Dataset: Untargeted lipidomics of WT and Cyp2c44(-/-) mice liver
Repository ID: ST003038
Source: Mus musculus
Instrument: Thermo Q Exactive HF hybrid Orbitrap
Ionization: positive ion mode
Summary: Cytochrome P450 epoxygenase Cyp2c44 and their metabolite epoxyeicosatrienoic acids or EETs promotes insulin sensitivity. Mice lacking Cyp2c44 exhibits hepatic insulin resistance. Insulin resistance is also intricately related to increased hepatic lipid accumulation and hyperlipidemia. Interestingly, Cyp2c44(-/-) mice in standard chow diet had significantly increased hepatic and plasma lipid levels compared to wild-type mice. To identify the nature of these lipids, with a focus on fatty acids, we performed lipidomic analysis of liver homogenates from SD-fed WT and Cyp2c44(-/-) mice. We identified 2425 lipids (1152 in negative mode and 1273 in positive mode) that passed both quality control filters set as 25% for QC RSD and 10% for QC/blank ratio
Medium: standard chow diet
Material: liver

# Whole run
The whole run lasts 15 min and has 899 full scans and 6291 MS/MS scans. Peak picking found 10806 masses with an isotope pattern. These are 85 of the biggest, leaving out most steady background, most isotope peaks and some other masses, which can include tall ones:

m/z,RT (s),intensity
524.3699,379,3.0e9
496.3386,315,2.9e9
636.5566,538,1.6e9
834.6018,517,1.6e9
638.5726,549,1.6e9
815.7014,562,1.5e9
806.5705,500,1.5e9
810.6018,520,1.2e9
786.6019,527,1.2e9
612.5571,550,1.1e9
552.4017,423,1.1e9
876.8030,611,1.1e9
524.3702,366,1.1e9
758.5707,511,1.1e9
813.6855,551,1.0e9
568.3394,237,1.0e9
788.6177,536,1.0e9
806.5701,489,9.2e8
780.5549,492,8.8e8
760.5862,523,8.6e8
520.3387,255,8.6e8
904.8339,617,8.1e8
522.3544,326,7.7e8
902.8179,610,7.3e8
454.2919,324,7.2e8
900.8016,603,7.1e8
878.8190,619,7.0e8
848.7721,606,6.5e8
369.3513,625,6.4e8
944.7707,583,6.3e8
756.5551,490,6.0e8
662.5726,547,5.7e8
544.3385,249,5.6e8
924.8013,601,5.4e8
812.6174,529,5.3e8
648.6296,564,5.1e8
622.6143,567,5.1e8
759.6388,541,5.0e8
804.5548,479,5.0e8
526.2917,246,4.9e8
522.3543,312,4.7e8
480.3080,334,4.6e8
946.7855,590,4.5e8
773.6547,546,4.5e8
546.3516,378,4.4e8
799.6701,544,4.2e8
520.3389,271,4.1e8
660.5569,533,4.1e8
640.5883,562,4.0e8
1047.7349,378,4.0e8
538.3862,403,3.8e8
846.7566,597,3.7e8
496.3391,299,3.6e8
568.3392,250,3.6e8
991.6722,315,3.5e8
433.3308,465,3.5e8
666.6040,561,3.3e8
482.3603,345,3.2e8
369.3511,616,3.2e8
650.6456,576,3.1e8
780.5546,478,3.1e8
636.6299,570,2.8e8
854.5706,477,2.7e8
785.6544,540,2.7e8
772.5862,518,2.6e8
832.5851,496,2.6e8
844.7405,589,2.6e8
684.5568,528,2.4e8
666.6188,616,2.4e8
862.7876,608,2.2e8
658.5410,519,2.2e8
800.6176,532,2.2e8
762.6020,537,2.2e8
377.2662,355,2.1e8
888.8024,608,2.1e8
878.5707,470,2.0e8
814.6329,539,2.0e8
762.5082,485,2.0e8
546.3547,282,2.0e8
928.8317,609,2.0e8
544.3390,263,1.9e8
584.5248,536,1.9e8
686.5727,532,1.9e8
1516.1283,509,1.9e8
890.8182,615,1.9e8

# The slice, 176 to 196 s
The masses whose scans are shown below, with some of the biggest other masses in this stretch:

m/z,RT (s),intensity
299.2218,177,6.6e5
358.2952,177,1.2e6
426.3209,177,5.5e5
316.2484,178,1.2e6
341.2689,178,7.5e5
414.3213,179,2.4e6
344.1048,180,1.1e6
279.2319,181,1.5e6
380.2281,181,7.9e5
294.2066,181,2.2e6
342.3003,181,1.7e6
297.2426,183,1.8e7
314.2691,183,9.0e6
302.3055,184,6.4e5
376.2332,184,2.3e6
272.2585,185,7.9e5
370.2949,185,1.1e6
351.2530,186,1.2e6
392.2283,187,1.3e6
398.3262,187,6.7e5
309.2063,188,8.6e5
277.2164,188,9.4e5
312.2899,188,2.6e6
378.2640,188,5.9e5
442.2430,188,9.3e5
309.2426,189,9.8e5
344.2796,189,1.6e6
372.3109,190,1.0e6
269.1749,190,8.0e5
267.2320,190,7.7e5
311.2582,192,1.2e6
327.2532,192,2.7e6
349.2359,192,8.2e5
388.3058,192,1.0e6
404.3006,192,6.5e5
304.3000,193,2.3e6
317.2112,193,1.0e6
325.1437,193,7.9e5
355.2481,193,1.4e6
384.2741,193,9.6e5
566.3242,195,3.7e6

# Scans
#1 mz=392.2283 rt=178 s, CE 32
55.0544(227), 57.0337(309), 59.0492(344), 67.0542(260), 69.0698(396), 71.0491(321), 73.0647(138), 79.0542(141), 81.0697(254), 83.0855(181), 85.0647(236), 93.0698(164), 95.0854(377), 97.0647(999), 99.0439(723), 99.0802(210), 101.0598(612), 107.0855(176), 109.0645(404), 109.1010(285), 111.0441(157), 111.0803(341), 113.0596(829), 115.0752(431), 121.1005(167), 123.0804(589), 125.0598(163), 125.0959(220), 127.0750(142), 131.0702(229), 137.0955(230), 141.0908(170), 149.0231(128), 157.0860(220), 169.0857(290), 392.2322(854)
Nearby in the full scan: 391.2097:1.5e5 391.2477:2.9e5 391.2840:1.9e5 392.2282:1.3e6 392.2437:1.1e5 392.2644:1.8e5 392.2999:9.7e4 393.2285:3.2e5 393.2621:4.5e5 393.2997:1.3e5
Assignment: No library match. Ranked ion formulas (unconfirmed): C18H34NO8+, score 0.88. The first would be C18H30O8 as [M+NH4]+. Under C18H34NO8+: assigned ions: 169.0857 C9H13O3+, 157.0860 C8H13O3+, 149.0231 C8H5O3+, 141.0908 C8H13O2+, 137.0955 C9H13O+, 131.0702 C6H11O3+, 127.0750 C7H11O2+, 125.0959 C8H13O+, 125.0598 C7H9O2+, 115.0752 C6H11O2+, 113.0596 C6H9O2+, 111.0803 C7H11O+, 111.0441 C6H7O2+, 109.1010 C8H13+, 109.0645 C7H9O+, 107.0855 C8H11+, 101.0598 C5H9O2+, 99.0802 C6H11O+, 99.0439 C5H7O2+, 97.0647 C6H9O+, 95.0854 C7H11+, 93.0698 C7H9+, 85.0647 C5H9O+, 83.0855 C6H11+, 81.0697 C6H9+, 79.0542 C6H7+, 73.0647 C4H9O+, 71.0491 C4H7O+, 69.0698 C5H9+, 67.0542 C5H7+, 59.0492 C3H7O+, 57.0337 C3H5O+, 55.0544 C4H7+.

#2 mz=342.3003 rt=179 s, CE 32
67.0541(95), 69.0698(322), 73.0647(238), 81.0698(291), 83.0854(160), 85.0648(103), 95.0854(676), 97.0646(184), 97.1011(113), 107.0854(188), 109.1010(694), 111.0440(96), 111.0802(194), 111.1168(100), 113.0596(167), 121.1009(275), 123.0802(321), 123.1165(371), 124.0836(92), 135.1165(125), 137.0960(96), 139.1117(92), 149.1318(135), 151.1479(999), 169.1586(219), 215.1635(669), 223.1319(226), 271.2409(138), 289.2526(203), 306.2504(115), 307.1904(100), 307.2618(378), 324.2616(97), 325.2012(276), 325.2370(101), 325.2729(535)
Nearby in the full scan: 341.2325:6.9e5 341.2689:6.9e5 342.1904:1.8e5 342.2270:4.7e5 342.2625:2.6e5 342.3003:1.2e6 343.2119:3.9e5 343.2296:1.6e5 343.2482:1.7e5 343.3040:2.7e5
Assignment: Likely formula C20H36O3 ([M+NH4]+, ion C20H40NO3+). Estimated probability 0.91.
Assigned peaks:
325.2729 C20H37O3+ (loss of NH3)
307.2618 C20H35O2+ (loss of H2O + NH3)
289.2526 C20H33O+ (loss of 2 H2O + NH3)
271.2409 C20H31+
215.1635 C12H23O3+ (loss of C8H17N)
169.1586 C11H21O+ (loss of C9H19NO2)
151.1479 C11H19+ (loss of C9H21NO3)
149.1318 C11H17+
139.1117 C9H15O+
137.0960 C9H13O+
135.1165 C10H15+
113.0596 C6H9O2+
111.1168 C8H15+
111.0802 C7H11O+
111.0440 C6H7O2+
109.1010 C8H13+
107.0854 C8H11+
97.1011 C7H13+
97.0646 C6H9O+
95.0854 C7H11+
85.0648 C5H9O+
83.0854 C6H11+
81.0698 C6H9+
73.0647 C4H9O+
69.0698 C5H9+
67.0541 C5H7+

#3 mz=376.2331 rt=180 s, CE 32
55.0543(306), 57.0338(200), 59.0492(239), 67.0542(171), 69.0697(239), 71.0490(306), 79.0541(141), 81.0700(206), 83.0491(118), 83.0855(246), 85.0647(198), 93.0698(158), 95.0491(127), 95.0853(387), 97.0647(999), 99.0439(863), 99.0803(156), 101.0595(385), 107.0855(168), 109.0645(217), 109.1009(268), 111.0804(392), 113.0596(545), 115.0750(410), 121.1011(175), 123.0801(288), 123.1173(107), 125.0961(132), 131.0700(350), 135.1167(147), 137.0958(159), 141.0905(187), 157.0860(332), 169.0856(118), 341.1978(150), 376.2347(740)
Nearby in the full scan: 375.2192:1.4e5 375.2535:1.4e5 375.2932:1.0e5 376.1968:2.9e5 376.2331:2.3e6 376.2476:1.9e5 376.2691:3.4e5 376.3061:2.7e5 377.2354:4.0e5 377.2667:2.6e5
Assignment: Ion formula C18H34NO7+; adduct and structure open. Estimated probability 0.98.
Assigned peaks:
376.2347 C18H34NO7+ (precursor)
169.0856 C9H13O3+
157.0860 C8H13O3+
141.0905 C8H13O2+
137.0958 C9H13O+
135.1167 C10H15+
131.0700 C6H11O3+
125.0961 C8H13O+
115.0750 C6H11O2+
113.0596 C6H9O2+
111.0804 C7H11O+
109.1009 C8H13+
109.0645 C7H9O+
107.0855 C8H11+
101.0595 C5H9O2+
99.0803 C6H11O+
99.0439 C5H7O2+
97.0647 C6H9O+
95.0853 C7H11+
95.0491 C6H7O+
93.0698 C7H9+
85.0647 C5H9O+
83.0855 C6H11+
83.0491 C5H7O+
81.0700 C6H9+
79.0541 C6H7+
71.0490 C4H7O+
69.0697 C5H9+
67.0542 C5H7+
59.0492 C3H7O+
57.0338 C3H5O+
55.0543 C4H7+

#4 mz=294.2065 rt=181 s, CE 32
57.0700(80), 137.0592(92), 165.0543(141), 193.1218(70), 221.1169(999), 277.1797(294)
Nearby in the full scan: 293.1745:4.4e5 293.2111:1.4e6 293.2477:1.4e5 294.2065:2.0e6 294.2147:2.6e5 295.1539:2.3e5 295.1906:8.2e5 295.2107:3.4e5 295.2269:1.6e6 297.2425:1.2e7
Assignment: Ion formula C17H28NO3+; adduct and structure open. Estimated probability 1.00.
Assigned peaks:
277.1797 C17H25O3+ (loss of NH3)
221.1169 C13H17O3+ (loss of C4H11N)
193.1218 C12H17O2+ (loss of C5H11NO)
165.0543 C9H9O3+ (loss of C8H19N)
137.0592 C8H9O2+ (loss of C9H19NO)
57.0700 C4H9+

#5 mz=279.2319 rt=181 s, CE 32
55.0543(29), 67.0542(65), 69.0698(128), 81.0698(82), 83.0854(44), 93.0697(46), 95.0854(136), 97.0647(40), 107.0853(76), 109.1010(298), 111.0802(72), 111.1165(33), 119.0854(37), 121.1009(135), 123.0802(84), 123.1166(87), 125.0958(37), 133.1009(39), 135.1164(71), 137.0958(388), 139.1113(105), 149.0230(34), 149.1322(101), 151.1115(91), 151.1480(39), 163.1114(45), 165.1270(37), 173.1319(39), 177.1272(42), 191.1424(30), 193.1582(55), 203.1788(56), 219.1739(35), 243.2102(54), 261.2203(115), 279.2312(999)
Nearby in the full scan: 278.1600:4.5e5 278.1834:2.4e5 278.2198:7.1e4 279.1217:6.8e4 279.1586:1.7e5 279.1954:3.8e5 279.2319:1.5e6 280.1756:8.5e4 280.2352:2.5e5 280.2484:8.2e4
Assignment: Ion formula C18H31O2+; adduct and structure open. Estimated probability 0.99.
Assigned peaks:
279.2312 C18H31O2+ (precursor)
261.2203 C18H29O+ (loss of H2O)
243.2102 C18H27+ (loss of 2 H2O)
219.1739 C15H23O+ (loss of C3H8O)
203.1788 C15H23+ (loss of C3H8O2)
193.1582 C13H21O+ (loss of C5H10O)
191.1424 C13H19O+ (loss of C5H12O)
177.1272 C12H17O+ (loss of C6H14O)
165.1270 C11H17O+ (loss of C7H14O)
163.1114 C11H15O+ (loss of C7H16O)
151.1480 C11H19+ (loss of C7H12O2)
151.1115 C10H15O+ (loss of C8H16O)
149.1322 C11H17+ (loss of C7H14O2)
139.1113 C9H15O+ (loss of C9H16O)
137.0958 C9H13O+ (loss of C9H18O)
135.1164 C10H15+ (loss of C8H16O2)
133.1009 C10H13+ (loss of C8H18O2)
125.0958 C8H13O+ (loss of C10H18O)
119.0854 C9H11+ (loss of C9H20O2)
111.1165 C8H15+ (loss of C10H16O2)
111.0802 C7H11O+ (loss of C11H20O)
109.1010 C8H13+ (loss of C10H18O2)
107.0853 C8H11+ (loss of C10H20O2)
97.0647 C6H9O+ (loss of C12H22O)
95.0854 C7H11+ (loss of C11H20O2)
93.0697 C7H9+ (loss of C11H22O2)
83.0854 C6H11+ (loss of C12H20O2)
81.0698 C6H9+ (loss of C12H22O2)
69.0698 C5H9+
67.0542 C5H7+
55.0543 C4H7+

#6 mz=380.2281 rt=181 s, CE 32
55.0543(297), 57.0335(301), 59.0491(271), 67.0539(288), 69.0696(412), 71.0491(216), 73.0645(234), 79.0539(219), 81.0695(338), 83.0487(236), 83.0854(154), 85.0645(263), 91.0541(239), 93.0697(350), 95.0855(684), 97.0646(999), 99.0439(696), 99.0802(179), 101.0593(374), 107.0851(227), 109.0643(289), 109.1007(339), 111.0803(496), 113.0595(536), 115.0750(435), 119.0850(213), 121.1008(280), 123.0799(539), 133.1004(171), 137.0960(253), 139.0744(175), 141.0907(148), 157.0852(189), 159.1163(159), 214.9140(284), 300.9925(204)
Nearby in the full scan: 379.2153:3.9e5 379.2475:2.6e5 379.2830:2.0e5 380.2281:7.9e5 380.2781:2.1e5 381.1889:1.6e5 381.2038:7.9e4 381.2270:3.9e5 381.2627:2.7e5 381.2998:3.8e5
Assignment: Likely formula C17H30O8 ([M+NH4]+, ion C17H34NO8+). Estimated probability 0.94.
Assigned peaks:
159.1163 C12H15+
157.0852 C8H13O3+
141.0907 C8H13O2+
139.0744 C8H11O2+
137.0960 C9H13O+
133.1004 C10H13+
119.0850 C9H11+
115.0750 C6H11O2+
113.0595 C6H9O2+
111.0803 C7H11O+
109.1007 C8H13+
109.0643 C7H9O+
107.0851 C8H11+
101.0593 C5H9O2+
99.0802 C6H11O+
99.0439 C5H7O2+
97.0646 C6H9O+
95.0855 C7H11+
93.0697 C7H9+
91.0541 C7H7+
85.0645 C5H9O+
83.0854 C6H11+
83.0487 C5H7O+
81.0695 C6H9+
79.0539 C6H7+
73.0645 C4H9O+
71.0491 C4H7O+
69.0696 C5H9+
67.0539 C5H7+
59.0491 C3H7O+
57.0335 C3H5O+
55.0543 C4H7+

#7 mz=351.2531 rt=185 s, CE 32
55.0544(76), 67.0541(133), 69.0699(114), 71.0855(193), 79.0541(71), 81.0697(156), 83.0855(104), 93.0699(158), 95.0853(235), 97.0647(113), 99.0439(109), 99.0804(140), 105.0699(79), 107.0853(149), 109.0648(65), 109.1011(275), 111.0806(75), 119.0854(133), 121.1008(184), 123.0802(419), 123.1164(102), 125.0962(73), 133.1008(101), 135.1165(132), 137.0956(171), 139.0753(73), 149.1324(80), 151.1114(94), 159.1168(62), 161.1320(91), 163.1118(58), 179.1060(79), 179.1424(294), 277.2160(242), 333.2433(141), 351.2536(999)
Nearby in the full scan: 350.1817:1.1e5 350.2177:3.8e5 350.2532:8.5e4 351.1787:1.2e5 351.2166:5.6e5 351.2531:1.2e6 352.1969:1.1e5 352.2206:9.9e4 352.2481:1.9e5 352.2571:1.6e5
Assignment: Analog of FA 18:3;O; mass difference +56.0262, +C3H4O. Formula C21H34O4, [M+H]+. The scaffold is a hypothesis.
Assigned peaks:
351.2536 C21H35O4+ (precursor)
333.2433 C21H33O3+ (loss of H2O)
277.2160 C18H29O2+ (loss of C3H6O2)
179.1424 C12H19O+ (loss of C9H16O3)
163.1118 C11H15O+ (loss of C10H20O3)
161.1320 C12H17+ (loss of C9H18O4)
159.1168 C12H15+ (loss of C9H20O4)
151.1114 C10H15O+
149.1324 C11H17+
139.0753 C8H11O2+
137.0956 C9H13O+
135.1165 C10H15+
133.1008 C10H13+
125.0962 C8H13O+
119.0854 C9H11+
111.0806 C7H11O+
109.1011 C8H13+
109.0648 C7H9O+
107.0853 C8H11+
105.0699 C8H9+
99.0804 C6H11O+
97.0647 C6H9O+
95.0853 C7H11+
93.0699 C7H9+
83.0855 C6H11+
81.0697 C6H9+
79.0541 C6H7+
71.0855 C5H11+
69.0699 C5H9+
67.0541 C5H7+
55.0544 C4H7+

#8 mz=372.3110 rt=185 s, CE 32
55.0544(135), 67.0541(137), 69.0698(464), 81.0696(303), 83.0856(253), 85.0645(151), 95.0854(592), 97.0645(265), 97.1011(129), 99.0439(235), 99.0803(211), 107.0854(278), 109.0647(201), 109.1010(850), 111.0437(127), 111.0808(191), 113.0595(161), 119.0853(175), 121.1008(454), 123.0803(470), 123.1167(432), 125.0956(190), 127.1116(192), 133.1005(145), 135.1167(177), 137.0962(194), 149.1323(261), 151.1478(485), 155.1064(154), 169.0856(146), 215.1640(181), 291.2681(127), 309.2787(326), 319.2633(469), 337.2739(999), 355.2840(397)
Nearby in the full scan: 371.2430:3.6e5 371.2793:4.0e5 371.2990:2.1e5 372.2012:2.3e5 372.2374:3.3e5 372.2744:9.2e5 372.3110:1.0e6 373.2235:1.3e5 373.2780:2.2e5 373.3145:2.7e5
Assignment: Likely formula C21H38O4 ([M+NH4]+, ion C21H42NO4+). Estimated probability 0.95.
Assigned peaks:
355.2840 C21H39O4+ (loss of NH3)
337.2739 C21H37O3+ (loss of H2O + NH3)
319.2633 C21H35O2+ (loss of 2 H2O + NH3)
309.2787 C20H37O2+ (loss of CH5NO2)
291.2681 C20H35O+
215.1640 C12H23O3+ (loss of C9H19NO)
169.0856 C9H13O3+
155.1064 C9H15O2+
151.1478 C11H19+
149.1323 C11H17+
137.0962 C9H13O+
135.1167 C10H15+
133.1005 C10H13+
127.1116 C8H15O+
125.0956 C8H13O+
119.0853 C9H11+
113.0595 C6H9O2+
111.0808 C7H11O+
111.0437 C6H7O2+
109.1010 C8H13+
109.0647 C7H9O+
107.0854 C8H11+
99.0803 C6H11O+
99.0439 C5H7O2+
97.1011 C7H13+
97.0645 C6H9O+
95.0854 C7H11+
85.0645 C5H9O+
83.0856 C6H11+
81.0696 C6H9+
69.0698 C5H9+
67.0541 C5H7+
55.0544 C4H7+

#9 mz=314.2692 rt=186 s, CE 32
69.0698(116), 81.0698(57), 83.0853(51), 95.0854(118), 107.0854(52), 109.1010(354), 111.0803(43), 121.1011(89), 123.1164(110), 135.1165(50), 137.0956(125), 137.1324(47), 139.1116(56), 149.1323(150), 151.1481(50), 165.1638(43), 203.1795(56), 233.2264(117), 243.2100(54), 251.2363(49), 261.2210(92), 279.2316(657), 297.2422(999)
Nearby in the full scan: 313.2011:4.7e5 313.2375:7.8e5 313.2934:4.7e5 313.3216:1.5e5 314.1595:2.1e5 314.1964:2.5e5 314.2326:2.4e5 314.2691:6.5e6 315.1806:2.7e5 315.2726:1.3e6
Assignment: Likely formula C18H32O3 ([M+NH4]+, ion C18H36NO3+). Estimated probability 0.98.
Assigned peaks:
297.2422 C18H33O3+ (loss of NH3)
279.2316 C18H31O2+ (loss of H2O + NH3)
261.2210 C18H29O+ (loss of 2 H2O + NH3)
251.2363 C17H31O+ (loss of CH5NO2)
243.2100 C18H27+
233.2264 C17H29+
203.1795 C15H23+
165.1638 C12H21+ (loss of C6H15NO3)
151.1481 C11H19+ (loss of C7H17NO3)
149.1323 C11H17+
139.1116 C9H15O+ (loss of C9H21NO2)
137.1324 C10H17+ (loss of C8H19NO3)
137.0956 C9H13O+
135.1165 C10H15+
111.0803 C7H11O+
109.1010 C8H13+
107.0854 C8H11+
95.0854 C7H11+
83.0853 C6H11+
81.0698 C6H9+
69.0698 C5H9+

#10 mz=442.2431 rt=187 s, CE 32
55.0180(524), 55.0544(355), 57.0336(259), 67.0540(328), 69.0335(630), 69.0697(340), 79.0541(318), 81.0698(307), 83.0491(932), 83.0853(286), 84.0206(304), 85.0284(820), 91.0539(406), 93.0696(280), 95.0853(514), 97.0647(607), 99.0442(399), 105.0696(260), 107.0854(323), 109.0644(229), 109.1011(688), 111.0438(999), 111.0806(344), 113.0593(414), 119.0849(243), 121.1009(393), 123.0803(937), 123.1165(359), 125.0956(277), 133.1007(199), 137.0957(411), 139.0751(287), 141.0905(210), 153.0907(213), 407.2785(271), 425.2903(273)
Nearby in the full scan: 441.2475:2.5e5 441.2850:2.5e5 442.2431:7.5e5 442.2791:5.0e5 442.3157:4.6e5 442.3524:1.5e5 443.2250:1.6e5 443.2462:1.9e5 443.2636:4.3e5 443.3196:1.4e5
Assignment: Ion formula probably C20H37NNaO8+. This ion alone may not settle the call. Estimated probability 0.74. The spectrum may be mixed.
Assigned peaks:
153.0907 C9H13O2+
141.0905 C8H13O2+
139.0751 C8H11O2+
137.0957 C9H13O+
133.1007 C10H13+
125.0956 C8H13O+
119.0849 C9H11+
113.0593 C6H9O2+
111.0806 C7H11O+
111.0438 C6H7O2+
109.1011 C8H13+
109.0644 C7H9O+
107.0854 C8H11+
105.0696 C8H9+
99.0442 C5H7O2+
97.0647 C6H9O+
95.0853 C7H11+
93.0696 C7H9+
91.0539 C7H7+
85.0284 C4H5O2+
83.0853 C6H11+
83.0491 C5H7O+
81.0698 C6H9+
79.0541 C6H7+
69.0697 C5H9+
69.0335 C4H5O+
67.0540 C5H7+
57.0336 C3H5O+
55.0544 C4H7+
55.0180 C3H3O+

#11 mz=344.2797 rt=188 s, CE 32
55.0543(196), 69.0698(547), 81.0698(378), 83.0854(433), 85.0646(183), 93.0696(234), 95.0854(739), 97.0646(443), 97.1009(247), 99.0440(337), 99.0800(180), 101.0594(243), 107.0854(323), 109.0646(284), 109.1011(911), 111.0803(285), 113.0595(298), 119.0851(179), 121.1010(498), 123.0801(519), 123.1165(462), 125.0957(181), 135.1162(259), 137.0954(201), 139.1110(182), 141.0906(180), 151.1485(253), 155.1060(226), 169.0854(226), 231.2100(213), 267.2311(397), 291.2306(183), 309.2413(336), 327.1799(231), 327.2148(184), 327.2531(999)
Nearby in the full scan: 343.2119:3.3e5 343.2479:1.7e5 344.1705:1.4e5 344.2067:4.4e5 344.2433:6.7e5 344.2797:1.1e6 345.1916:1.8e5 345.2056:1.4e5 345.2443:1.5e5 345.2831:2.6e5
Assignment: Likely formula C19H34O4 ([M+NH4]+, ion C19H38NO4+). Estimated probability 0.97.
Assigned peaks:
327.2531 C19H35O4+ (loss of NH3)
309.2413 C19H33O3+ (loss of H2O + NH3)
291.2306 C19H31O2+ (loss of 2 H2O + NH3)
267.2311 C17H31O2+ (loss of C2H7NO2)
231.2100 C17H27+
169.0854 C9H13O3+
155.1060 C9H15O2+ (loss of C10H23NO2)
151.1485 C11H19+ (loss of C8H19NO4)
141.0906 C8H13O2+
139.1110 C9H15O+
137.0954 C9H13O+
135.1162 C10H15+
125.0957 C8H13O+
119.0851 C9H11+
113.0595 C6H9O2+
111.0803 C7H11O+
109.1011 C8H13+
109.0646 C7H9O+
107.0854 C8H11+
101.0594 C5H9O2+
99.0800 C6H11O+
99.0440 C5H7O2+
97.1009 C7H13+
97.0646 C6H9O+
95.0854 C7H11+
93.0696 C7H9+
85.0646 C5H9O+
83.0854 C6H11+
81.0698 C6H9+
69.0698 C5H9+
55.0543 C4H7+

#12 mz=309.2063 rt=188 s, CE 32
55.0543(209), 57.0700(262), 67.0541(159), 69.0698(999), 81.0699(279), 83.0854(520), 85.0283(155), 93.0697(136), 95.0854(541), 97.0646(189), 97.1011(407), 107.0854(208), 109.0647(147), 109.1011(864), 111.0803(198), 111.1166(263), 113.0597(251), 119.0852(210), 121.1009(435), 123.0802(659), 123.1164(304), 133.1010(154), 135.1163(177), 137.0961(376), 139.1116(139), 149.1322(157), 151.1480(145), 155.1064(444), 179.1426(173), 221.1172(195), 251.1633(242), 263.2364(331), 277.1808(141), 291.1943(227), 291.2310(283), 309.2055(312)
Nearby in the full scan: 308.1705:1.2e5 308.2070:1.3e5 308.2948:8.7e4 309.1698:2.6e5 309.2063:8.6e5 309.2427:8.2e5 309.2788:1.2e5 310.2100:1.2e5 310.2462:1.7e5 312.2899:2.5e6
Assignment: Ion formula C18H29O4+; adduct and structure open. Estimated probability 0.99.
Assigned peaks:
309.2055 C18H29O4+ (precursor)
291.1943 C18H27O3+ (loss of H2O)
277.1808 C17H25O3+ (loss of CH4O)
251.1633 C15H23O3+ (loss of C3H6O)
221.1172 C13H17O3+ (loss of C5H12O)
179.1426 C12H19O+ (loss of C6H10O3)
155.1064 C9H15O2+ (loss of C9H14O2)
151.1480 C11H19+ (loss of C7H10O4)
149.1322 C11H17+ (loss of C7H12O4)
139.1116 C9H15O+ (loss of C9H14O3)
137.0961 C9H13O+ (loss of C9H16O3)
135.1163 C10H15+ (loss of C8H14O4)
133.1010 C10H13+ (loss of C8H16O4)
119.0852 C9H11+ (loss of C9H18O4)
113.0597 C6H9O2+ (loss of C12H20O2)
111.1166 C8H15+ (loss of C10H14O4)
111.0803 C7H11O+ (loss of C11H18O3)
109.1011 C8H13+
109.0647 C7H9O+
107.0854 C8H11+
97.1011 C7H13+
97.0646 C6H9O+
95.0854 C7H11+
93.0697 C7H9+
85.0283 C4H5O2+
83.0854 C6H11+
81.0699 C6H9+
69.0698 C5H9+
67.0541 C5H7+
57.0700 C4H9+
55.0543 C4H7+

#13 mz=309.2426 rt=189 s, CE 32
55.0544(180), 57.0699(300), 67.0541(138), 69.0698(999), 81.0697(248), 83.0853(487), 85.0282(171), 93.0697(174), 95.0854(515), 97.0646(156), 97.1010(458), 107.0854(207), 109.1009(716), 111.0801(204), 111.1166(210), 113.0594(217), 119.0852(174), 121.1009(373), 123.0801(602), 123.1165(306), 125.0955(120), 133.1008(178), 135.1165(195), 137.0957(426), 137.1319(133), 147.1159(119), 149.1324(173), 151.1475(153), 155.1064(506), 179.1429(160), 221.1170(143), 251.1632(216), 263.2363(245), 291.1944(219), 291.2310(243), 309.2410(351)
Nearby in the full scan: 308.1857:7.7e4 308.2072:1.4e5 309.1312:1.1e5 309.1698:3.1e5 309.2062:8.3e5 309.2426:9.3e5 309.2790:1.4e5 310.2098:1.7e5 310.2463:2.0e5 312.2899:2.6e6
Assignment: Elutes with scan 11, and together they fit one molecule, C19H34O4, as [M+NH4]+ there and [M+H-H2O]+ here. So this ion is probably C19H33O3+.
Assigned peaks:
309.2410 C19H33O3+ (precursor)
291.2310 C19H31O2+ (loss of H2O)
263.2363 C18H31O+ (loss of CH2O2)
251.1632 C15H23O3+ (loss of C4H10)
179.1429 C12H19O+ (loss of C7H14O2)
155.1064 C9H15O2+ (loss of C10H18O)
151.1475 C11H19+ (loss of C8H14O3)
149.1324 C11H17+ (loss of C8H16O3)
147.1159 C11H15+ (loss of C8H18O3)
137.1319 C10H17+ (loss of C9H16O3)
137.0957 C9H13O+ (loss of C10H20O2)
135.1165 C10H15+ (loss of C9H18O3)
133.1008 C10H13+ (loss of C9H20O3)
125.0955 C8H13O+ (loss of C11H20O2)
119.0852 C9H11+ (loss of C10H22O3)
113.0594 C6H9O2+ (loss of C13H24O)
111.1166 C8H15+ (loss of C11H18O3)
111.0801 C7H11O+ (loss of C12H22O2)
109.1009 C8H13+
107.0854 C8H11+
97.1010 C7H13+
97.0646 C6H9O+
95.0854 C7H11+
93.0697 C7H9+
85.0282 C4H5O2+
83.0853 C6H11+
81.0697 C6H9+
69.0698 C5H9+
67.0541 C5H7+
57.0699 C4H9+
55.0544 C4H7+

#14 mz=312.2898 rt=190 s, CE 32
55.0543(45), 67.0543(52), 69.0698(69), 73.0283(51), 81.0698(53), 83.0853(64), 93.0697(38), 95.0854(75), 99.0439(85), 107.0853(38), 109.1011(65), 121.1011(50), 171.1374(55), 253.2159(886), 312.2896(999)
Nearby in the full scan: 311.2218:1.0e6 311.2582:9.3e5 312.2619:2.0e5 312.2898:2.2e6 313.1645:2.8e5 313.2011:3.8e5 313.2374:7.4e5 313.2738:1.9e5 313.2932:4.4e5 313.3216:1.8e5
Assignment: Likely formula C19H38NO2 ([M]+, ion C19H38NO2+). Estimated probability 0.90. Likely class: Organonitrogen compounds.
Assigned peaks:
312.2896 C19H38NO2+ (precursor)
253.2159 C16H29O2+ (loss of C3H9N)
171.1374 C10H19O2+ (loss of C9H19N)
109.1011 C8H13+
107.0853 C8H11+
99.0439 C5H7O2+
95.0854 C7H11+
93.0697 C7H9+
83.0853 C6H11+
81.0698 C6H9+
73.0283 C3H5O2+
69.0698 C5H9+
67.0543 C5H7+
55.0543 C4H7+

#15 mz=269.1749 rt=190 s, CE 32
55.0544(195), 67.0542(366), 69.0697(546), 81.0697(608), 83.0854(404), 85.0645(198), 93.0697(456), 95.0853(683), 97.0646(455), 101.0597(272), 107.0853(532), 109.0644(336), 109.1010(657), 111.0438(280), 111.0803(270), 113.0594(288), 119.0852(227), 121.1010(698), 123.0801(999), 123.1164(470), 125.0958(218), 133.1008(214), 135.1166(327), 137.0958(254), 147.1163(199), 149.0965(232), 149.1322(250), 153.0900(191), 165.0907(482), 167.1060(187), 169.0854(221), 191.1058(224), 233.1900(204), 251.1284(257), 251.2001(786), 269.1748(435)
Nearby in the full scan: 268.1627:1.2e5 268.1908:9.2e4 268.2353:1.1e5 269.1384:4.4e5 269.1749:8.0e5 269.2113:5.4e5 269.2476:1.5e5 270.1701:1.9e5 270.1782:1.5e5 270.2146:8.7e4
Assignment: Ion formula C15H25O4+; adduct and structure open. Estimated probability 1.00.
Assigned peaks:
269.1748 C15H25O4+ (precursor)
191.1058 C12H15O2+
169.0854 C9H13O3+ (loss of C6H12O)
167.1060 C10H15O2+ (loss of C5H10O2)
165.0907 C10H13O2+ (loss of C5H12O2)
153.0900 C9H13O2+ (loss of C6H12O2)
149.1322 C11H17+ (loss of C4H8O4)
149.0965 C10H13O+ (loss of C5H12O3)
147.1163 C11H15+ (loss of C4H10O4)
137.0958 C9H13O+ (loss of C6H12O3)
135.1166 C10H15+ (loss of C5H10O4)
133.1008 C10H13+ (loss of C5H12O4)
125.0958 C8H13O+ (loss of C7H12O3)
119.0852 C9H11+ (loss of C6H14O4)
113.0594 C6H9O2+ (loss of C9H16O2)
111.0803 C7H11O+ (loss of C8H14O3)
111.0438 C6H7O2+ (loss of C9H18O2)
109.1010 C8H13+ (loss of C7H12O4)
109.0644 C7H9O+ (loss of C8H16O3)
107.0853 C8H11+ (loss of C7H14O4)
101.0597 C5H9O2+ (loss of C10H16O2)
97.0646 C6H9O+ (loss of C9H16O3)
95.0853 C7H11+ (loss of C8H14O4)
93.0697 C7H9+ (loss of C8H16O4)
85.0645 C5H9O+ (loss of C10H16O3)
83.0854 C6H11+ (loss of C9H14O4)
81.0697 C6H9+ (loss of C9H16O4)
69.0697 C5H9+
67.0542 C5H7+
55.0544 C4H7+

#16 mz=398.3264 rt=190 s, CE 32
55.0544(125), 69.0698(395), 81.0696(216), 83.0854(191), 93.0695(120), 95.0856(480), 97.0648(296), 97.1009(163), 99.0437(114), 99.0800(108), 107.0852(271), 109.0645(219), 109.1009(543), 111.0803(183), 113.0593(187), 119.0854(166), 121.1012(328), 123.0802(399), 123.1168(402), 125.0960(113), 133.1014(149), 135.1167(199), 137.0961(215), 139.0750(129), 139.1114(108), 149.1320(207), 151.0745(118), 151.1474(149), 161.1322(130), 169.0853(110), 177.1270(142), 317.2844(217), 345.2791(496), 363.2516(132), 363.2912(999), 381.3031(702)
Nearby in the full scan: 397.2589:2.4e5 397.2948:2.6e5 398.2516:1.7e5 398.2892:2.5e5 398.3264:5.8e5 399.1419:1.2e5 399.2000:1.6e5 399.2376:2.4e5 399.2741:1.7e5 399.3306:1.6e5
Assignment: Likely formula C23H40O4 ([M+NH4]+, ion C23H44NO4+). Estimated probability 0.97.
Assigned peaks:
363.2912 C23H39O3+ (loss of H2O + NH3)
345.2791 C23H37O2+ (loss of 2 H2O + NH3)
317.2844 C22H37O+
177.1270 C12H17O+
169.0853 C9H13O3+
161.1322 C12H17+
151.1474 C11H19+
151.0745 C9H11O2+
149.1320 C11H17+
139.1114 C9H15O+
139.0750 C8H11O2+
137.0961 C9H13O+
135.1167 C10H15+
133.1014 C10H13+
125.0960 C8H13O+
119.0854 C9H11+
113.0593 C6H9O2+
111.0803 C7H11O+
109.1009 C8H13+
109.0645 C7H9O+
107.0852 C8H11+
99.0800 C6H11O+
99.0437 C5H7O2+
97.1009 C7H13+
97.0648 C6H9O+
95.0856 C7H11+
93.0695 C7H9+
83.0854 C6H11+
81.0696 C6H9+
69.0698 C5H9+
55.0544 C4H7+

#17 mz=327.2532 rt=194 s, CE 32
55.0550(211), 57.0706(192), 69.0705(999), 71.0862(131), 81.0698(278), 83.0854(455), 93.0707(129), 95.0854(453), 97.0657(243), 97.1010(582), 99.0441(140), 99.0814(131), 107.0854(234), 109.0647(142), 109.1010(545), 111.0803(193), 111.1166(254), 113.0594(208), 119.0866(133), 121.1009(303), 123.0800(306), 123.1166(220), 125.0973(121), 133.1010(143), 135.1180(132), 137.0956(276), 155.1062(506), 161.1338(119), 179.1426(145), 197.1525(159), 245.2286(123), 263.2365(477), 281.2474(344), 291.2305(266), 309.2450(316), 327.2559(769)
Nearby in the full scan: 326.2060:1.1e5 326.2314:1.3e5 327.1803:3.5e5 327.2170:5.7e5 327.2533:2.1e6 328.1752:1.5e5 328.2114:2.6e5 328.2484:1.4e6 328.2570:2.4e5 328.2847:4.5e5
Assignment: Comes out with scan 11, and together they fit one molecule, C19H34O4, as [M+NH4]+ there and [M+H]+ here. Level 3: C19H34O4 | [M+H]+ | Nephromopsic acid or isomer | CCCCCCCCCCCCCC1OC(=O)C(C)C1C(=O)O Alternative with the same formula: Neodihydroprotolichesterinic acid. Compound class: Lactones.
Assigned peaks:
327.2559 C19H35O4+ (precursor)
291.2305 C19H31O2+ (loss of 2 H2O)
281.2474 C18H33O2+ (loss of CH2O2)
263.2365 C18H31O+ (loss of CH2O2 + H2O)
137.0956 C9H13O+ (loss of C10H22O3)
133.1010 C10H13+
111.1166 C8H15+
109.1010 C8H13+
109.0647 C7H9O+
107.0854 C8H11+
97.1010 C7H13+
95.0854 C7H11+
93.0707 C7H9+
83.0854 C6H11+
81.0698 C6H9+
71.0862 C5H11+
69.0705 C5H9+
57.0706 C4H9+
55.0550 C4H7+

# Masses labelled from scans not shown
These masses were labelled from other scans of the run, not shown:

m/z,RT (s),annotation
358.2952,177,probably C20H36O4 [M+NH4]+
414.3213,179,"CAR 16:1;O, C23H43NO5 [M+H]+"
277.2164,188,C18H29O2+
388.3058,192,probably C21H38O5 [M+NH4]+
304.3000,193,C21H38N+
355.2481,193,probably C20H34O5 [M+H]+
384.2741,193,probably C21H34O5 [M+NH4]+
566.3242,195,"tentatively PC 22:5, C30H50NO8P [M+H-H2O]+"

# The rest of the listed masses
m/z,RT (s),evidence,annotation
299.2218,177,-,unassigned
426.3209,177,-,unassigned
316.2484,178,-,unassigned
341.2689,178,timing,probably [M+H]+ of the molecule that gives 358.2952 (C20H36O4)
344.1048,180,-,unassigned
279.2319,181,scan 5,C18H31O2+
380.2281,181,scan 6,probably C17H30O8 [M+NH4]+
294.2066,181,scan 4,C17H28NO3+
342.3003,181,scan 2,probably C20H36O3 [M+NH4]+
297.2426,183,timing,probably [M+H]+ of the molecule that gives 314.2691 (C18H32O3)
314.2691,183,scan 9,probably C18H32O3 [M+NH4]+
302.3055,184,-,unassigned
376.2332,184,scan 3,C18H34NO7+
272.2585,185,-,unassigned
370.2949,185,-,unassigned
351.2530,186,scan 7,probably C21H34O4 [M+H]+
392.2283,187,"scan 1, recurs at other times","unassigned (perhaps background, or a peak's tail)"
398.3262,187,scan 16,probably C23H40O4 [M+NH4]+
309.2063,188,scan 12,C18H29O4+
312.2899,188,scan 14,probably C19H38NO2 [M]+
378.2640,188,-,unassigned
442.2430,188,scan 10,tentatively C20H37NNaO8+ (the spectrum may be mixed)
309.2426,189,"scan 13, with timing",probably [M+H-H2O]+ of the molecule that gives 327.2532 (tentatively Nephromopsic acid or an isomer)
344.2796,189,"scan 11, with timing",probably [M+NH4]+ of the molecule that gives 327.2532 (tentatively Nephromopsic acid or an isomer)
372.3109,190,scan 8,probably C21H38O4 [M+NH4]+
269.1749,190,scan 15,C15H25O4+
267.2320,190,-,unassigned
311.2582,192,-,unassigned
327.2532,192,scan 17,"tentatively Nephromopsic acid or an isomer, C19H34O4 [M+H]+"
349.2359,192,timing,probably [M+Na]+ of the molecule that gives 327.2532 (tentatively Nephromopsic acid or an isomer)
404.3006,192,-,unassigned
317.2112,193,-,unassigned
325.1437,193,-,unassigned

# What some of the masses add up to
- At 177 s, 2 masses probably come from one molecule, C20H36O4: 358.2952 [M+NH4]+ and 341.2689 [M+H]+.
- At 183 s, 2 masses probably come from one molecule, C18H32O3: 314.2691 [M+NH4]+ and 297.2426 [M+H]+.
- At 192 s, 4 masses probably come from one molecule, tentatively Nephromopsic acid or an isomer (C19H34O4): 327.2532 [M+H]+, 349.2359 [M+Na]+, 344.2796 [M+NH4]+ and 309.2426 [M+H-H2O]+.